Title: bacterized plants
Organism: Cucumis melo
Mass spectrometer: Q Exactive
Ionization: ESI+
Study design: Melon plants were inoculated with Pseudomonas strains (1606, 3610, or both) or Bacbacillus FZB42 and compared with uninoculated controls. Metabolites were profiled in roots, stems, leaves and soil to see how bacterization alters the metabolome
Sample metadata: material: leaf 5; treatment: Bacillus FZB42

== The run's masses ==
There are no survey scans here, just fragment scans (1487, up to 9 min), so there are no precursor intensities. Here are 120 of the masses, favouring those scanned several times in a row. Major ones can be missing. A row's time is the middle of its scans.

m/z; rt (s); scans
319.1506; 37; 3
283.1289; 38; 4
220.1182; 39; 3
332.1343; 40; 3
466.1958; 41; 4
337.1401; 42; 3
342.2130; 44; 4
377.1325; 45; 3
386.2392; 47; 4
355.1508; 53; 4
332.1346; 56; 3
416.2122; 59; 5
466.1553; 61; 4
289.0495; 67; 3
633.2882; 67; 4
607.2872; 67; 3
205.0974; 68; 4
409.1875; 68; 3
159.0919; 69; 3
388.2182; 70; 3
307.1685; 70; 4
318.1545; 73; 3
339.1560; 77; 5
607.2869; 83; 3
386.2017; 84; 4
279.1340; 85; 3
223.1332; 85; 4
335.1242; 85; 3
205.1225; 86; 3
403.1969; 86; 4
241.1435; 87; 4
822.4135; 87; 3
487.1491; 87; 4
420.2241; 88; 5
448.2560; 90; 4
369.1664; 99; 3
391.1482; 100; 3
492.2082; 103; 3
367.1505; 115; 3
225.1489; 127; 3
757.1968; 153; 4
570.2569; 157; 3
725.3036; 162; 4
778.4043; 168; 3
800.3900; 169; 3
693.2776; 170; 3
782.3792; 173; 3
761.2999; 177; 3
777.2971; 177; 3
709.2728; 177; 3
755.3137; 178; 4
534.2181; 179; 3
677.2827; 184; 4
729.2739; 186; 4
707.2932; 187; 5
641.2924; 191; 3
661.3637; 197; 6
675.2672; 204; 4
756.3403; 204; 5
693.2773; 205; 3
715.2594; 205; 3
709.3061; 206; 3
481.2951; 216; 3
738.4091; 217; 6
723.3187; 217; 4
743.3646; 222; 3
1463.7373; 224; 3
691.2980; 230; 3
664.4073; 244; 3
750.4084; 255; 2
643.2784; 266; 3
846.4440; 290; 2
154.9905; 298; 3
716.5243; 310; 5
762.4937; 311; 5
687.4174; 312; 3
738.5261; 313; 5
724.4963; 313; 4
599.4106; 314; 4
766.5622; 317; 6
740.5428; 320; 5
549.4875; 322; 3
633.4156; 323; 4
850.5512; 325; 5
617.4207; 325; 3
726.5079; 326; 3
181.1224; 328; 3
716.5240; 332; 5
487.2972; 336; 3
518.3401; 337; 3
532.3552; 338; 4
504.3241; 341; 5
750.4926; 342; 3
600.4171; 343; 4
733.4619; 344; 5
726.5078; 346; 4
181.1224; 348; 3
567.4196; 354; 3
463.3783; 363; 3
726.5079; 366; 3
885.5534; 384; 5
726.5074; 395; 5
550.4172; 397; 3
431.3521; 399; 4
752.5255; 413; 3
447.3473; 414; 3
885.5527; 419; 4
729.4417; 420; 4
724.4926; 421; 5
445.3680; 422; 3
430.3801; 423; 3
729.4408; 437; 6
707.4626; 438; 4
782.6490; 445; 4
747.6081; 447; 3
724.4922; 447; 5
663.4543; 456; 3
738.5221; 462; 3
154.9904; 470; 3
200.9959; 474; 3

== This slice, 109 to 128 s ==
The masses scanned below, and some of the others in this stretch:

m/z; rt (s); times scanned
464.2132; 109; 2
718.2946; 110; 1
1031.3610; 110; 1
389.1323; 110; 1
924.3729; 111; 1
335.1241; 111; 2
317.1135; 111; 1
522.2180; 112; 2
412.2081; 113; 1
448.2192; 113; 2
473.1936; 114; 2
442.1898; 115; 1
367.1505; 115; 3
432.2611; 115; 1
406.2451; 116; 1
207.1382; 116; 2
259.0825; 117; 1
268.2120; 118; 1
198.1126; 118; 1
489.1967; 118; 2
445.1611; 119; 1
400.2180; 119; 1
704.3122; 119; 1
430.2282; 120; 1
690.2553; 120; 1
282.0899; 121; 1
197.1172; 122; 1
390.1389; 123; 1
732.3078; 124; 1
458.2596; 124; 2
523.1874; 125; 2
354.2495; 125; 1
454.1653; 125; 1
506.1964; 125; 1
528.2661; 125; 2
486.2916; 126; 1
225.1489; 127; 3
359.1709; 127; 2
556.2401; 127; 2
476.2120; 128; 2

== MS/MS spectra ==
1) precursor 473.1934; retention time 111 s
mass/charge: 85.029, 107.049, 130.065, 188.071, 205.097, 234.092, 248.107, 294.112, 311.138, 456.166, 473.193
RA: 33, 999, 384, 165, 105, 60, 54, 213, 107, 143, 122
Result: Likely formula C24H28N2O8 ([M+H]+, ion C24H29N2O8+). Estimated probability 0.97.

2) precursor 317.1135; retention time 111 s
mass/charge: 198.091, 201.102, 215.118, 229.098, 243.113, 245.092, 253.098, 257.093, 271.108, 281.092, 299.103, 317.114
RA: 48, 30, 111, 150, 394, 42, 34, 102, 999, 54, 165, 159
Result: Peaks explained: 299.103 C16H15N2O4+, 271.108 C15H15N2O3+, 243.113 C14H15N2O2+, 229.098 C13H13N2O2+. Composition C16H17N2O5+; not identified further. Estimated probability 1.00.

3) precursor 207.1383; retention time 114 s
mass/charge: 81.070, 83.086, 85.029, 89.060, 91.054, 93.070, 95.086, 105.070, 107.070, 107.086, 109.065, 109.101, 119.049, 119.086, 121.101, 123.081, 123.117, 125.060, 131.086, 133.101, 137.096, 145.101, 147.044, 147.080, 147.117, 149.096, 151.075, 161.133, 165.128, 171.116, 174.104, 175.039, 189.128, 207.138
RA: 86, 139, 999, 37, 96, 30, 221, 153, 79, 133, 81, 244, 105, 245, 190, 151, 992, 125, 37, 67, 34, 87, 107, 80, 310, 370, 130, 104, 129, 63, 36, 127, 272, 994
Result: Composition C13H19O2+; not identified further. Estimated probability 1.00.

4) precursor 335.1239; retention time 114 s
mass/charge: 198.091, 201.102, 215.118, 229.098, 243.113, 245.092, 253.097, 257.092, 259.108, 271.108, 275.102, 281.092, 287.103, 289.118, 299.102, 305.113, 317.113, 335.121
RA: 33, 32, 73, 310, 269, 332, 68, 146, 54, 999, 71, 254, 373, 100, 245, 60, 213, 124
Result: Composition C16H19N2O6+; not identified further. Estimated probability 0.99.

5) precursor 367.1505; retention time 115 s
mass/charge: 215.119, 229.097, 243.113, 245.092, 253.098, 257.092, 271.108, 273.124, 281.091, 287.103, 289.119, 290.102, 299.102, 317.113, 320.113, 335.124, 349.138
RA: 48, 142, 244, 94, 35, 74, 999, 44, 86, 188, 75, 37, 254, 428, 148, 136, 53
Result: Likely formula C17H22N2O7 ([M+H]+, ion C17H23N2O7+). Estimated probability 0.98.

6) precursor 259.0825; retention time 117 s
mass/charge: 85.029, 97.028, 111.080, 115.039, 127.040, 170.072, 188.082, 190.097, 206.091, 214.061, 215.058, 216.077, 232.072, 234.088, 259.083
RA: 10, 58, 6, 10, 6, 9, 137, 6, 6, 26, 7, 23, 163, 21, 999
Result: Assigned product ions: 232.072 C11H10N3O3+, 188.082 C10H10N3O+. Likely formula C12H10N4O3 ([M+H]+, ion C12H11N4O3+). Estimated probability 0.99. Likely class: Pteridines and derivatives.
Candidates for C12H10N4O3 [M+H]+, with the chance of each: 11-hydroxylumichrome, Cc1cc2nc3[nH]c(=O)[nH]c(=O)c3nc2cc1CO: 0.15 | 10-(2-hydroxyethyl)benzo[g]pteridine-2,4-dione, O=c1nc2n(CCO)c3ccccc3nc-2c(=O)[nH]1: 0.11 | 8-methoxy-7-methyl-1H-benzo[g]pteridine-2,4-dione, COc1cc2nc3[nH]c(=O)[nH]c(=O)c3nc2cc1C: 0.05 | 10-hydroxy-7,8-dimethylbenzo[g]pteridine-2,4-dione, Cc1cc2nc3c(=O)[nH]c(=O)nc-3n(O)c2cc1C: 0.03 | something else: 0.66

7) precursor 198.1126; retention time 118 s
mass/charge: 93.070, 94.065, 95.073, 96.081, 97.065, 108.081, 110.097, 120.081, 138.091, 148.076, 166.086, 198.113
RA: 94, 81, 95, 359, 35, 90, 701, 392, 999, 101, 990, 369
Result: Fragment formulas: 166.086 C9H12NO2+, 148.076 C9H10NO+, 138.091 C8H12NO+, 120.081 C8H10N+, 110.097 C7H12N+, 96.081 C6H10N+. Likely formula C10H15NO3 ([M+H]+, ion C10H16NO3+). Estimated probability 0.86.

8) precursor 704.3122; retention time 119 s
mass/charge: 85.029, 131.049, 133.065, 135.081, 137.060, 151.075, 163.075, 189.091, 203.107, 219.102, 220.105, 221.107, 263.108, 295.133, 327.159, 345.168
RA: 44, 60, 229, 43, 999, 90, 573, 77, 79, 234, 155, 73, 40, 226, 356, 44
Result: Peaks explained: 327.159 C20H23O4+, 163.075 C10H11O2+, 137.060 C8H9O2+. Likely formula C32H46O16 ([M+NH4]+, ion C32H50NO16+). Estimated probability 0.98. Likely class: Lignan glycosides.

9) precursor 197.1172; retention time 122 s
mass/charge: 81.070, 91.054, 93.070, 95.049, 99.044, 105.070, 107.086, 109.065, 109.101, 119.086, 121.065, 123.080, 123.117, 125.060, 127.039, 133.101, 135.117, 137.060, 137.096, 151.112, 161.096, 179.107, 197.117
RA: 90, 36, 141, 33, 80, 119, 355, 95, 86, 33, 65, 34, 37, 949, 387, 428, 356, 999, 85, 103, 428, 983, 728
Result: Peaks explained: 179.107 C11H15O2+, 137.060 C8H9O2+, 133.101 C10H13+, 125.060 C7H9O2+. Composition C11H17O3+; not identified further. Estimated probability 1.00.

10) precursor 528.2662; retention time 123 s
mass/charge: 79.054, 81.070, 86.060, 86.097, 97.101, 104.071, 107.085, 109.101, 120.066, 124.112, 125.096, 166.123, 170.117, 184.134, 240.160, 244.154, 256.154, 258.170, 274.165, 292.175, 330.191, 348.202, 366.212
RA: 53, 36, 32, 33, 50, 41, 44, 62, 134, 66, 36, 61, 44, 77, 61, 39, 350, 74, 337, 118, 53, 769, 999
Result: Neutral losses: C6H10O5 to 366.212, C6H12O6 to 348.202. Likely formula C22H41NO13 ([M+H]+, ion C22H42NO13+). Estimated probability 0.83.

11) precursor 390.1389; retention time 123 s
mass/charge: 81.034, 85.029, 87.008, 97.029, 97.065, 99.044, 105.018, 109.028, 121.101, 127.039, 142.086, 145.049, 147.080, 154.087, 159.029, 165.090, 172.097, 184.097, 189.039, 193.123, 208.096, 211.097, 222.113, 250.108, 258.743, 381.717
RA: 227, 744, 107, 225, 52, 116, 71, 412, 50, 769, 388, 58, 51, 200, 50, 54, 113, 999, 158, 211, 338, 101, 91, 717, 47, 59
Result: By mass alone: 142.086 C7H12NO2+, 127.039 C6H7O3+, 109.028 C6H5O2+, 85.029 C4H5O2+, 81.034 C5H5O+. Tentative formulas, best first: C16H24NO10+ 0.46.

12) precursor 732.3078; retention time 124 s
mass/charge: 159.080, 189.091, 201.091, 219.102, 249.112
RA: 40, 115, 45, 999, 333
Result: Fragment formulas: 249.112 C14H17O4+, 219.102 C13H15O3+, 201.091 C13H13O2+, 189.091 C12H13O2+, 159.080 C11H11O+. Likely formula C33H46O17 ([M+NH4]+, ion C33H50NO17+). Estimated probability 0.97. Likely class: Lignan glycosides.

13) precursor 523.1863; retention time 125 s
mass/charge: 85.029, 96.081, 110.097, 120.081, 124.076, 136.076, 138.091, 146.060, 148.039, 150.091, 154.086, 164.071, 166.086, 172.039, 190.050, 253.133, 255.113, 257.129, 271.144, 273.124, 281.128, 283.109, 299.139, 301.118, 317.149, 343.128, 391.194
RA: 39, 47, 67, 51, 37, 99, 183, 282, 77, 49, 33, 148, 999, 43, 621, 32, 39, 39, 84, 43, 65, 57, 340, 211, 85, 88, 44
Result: By mass alone: 138.091 C8H12NO+, 136.076 C8H10NO+, 120.081 C8H10N+, 110.097 C7H12N+. Tentative formulas, best first: C31H27N2O6+ 0.26.

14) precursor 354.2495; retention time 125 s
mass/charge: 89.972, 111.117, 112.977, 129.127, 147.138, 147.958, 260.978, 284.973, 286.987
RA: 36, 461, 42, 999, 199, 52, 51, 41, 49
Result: By mass alone: 147.138 C8H19O2+, 129.127 C8H17O+, 111.117 C8H15+. Tentative formulas, best first: C16H36NO7+ 0.39.

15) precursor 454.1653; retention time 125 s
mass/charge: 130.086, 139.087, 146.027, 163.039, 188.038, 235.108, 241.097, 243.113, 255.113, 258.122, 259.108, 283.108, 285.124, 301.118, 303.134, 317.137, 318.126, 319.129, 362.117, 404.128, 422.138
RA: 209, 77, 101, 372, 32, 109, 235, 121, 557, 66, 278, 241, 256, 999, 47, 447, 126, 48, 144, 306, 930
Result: Neutral losses: CH4O to 422.138. By mass alone: 139.087 C7H11N2O+, 130.086 C6H12NO2+. Tentative formulas, best first: C20H28N3O7S+ 0.19.

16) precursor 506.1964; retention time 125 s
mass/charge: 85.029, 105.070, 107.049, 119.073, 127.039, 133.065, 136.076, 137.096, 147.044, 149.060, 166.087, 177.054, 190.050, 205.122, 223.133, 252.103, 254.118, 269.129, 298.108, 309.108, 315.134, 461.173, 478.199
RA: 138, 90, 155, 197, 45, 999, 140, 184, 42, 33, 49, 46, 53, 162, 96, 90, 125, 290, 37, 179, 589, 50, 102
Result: By mass alone: 137.096 C9H13O+, 136.076 C8H10NO+, 107.049 C7H7O+, 105.070 C8H9+, 85.029 C4H5O2+. Tentative formulas, best first: C24H32N3O7S+ 0.46.

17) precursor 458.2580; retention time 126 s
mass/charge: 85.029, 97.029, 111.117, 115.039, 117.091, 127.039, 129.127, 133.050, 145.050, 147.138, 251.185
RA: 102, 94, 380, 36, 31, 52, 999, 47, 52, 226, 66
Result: By mass alone: 147.138 C8H19O2+, 129.127 C8H17O+, 111.117 C8H15+, 97.029 C5H5O2+, 85.029 C4H5O2+. Tentative formulas, best first: C23H40NO6S+ 0.55. If right, neutral C23H39NO6S, [M+H]+.

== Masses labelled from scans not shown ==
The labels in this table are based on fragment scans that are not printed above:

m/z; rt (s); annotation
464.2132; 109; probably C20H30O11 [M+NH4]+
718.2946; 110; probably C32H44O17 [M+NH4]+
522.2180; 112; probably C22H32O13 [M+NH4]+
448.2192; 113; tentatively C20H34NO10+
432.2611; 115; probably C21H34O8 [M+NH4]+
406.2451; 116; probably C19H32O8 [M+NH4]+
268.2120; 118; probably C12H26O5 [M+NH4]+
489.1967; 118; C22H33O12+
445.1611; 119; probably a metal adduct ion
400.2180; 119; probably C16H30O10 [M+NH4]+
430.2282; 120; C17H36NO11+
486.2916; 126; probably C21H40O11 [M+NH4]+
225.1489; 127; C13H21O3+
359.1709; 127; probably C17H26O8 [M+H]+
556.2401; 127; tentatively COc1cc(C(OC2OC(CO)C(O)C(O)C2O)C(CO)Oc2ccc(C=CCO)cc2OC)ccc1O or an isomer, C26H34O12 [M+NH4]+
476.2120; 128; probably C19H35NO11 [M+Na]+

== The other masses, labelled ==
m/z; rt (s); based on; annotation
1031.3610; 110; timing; probably [2M+Na]+ of the molecule that gives 522.2180 (C22H32O13)
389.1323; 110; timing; probably [M+Na]+ of the molecule that gives 367.1505 (C17H22N2O7)
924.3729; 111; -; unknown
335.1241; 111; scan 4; C16H19N2O6+
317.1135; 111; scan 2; C16H17N2O5+
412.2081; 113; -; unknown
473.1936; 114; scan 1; probably C24H28N2O8 [M+H]+
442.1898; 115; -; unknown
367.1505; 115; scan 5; probably C17H22N2O7 [M+H]+
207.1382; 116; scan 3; C13H19O2+
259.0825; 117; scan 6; probably C12H10N4O3 [M+H]+
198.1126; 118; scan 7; probably C10H15NO3 [M+H]+
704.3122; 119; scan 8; probably C32H46O16 [M+NH4]+
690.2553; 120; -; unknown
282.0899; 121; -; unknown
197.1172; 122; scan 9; C11H17O3+
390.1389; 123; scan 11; unknown
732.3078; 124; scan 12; probably C33H46O17 [M+NH4]+
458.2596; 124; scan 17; unknown
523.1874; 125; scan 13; unknown
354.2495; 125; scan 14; unknown
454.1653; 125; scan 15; unknown
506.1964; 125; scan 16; unknown
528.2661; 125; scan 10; probably C22H41NO13 [M+H]+

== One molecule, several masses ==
- At 112 s, 2 masses probably come from one molecule, C22H32O13: 522.2180 [M+NH4]+ and 1031.3610 [2M+Na]+.
- At 115 s, 2 masses probably come from one molecule, C17H22N2O7: 367.1505 [M+H]+ and 389.1323 [M+Na]+.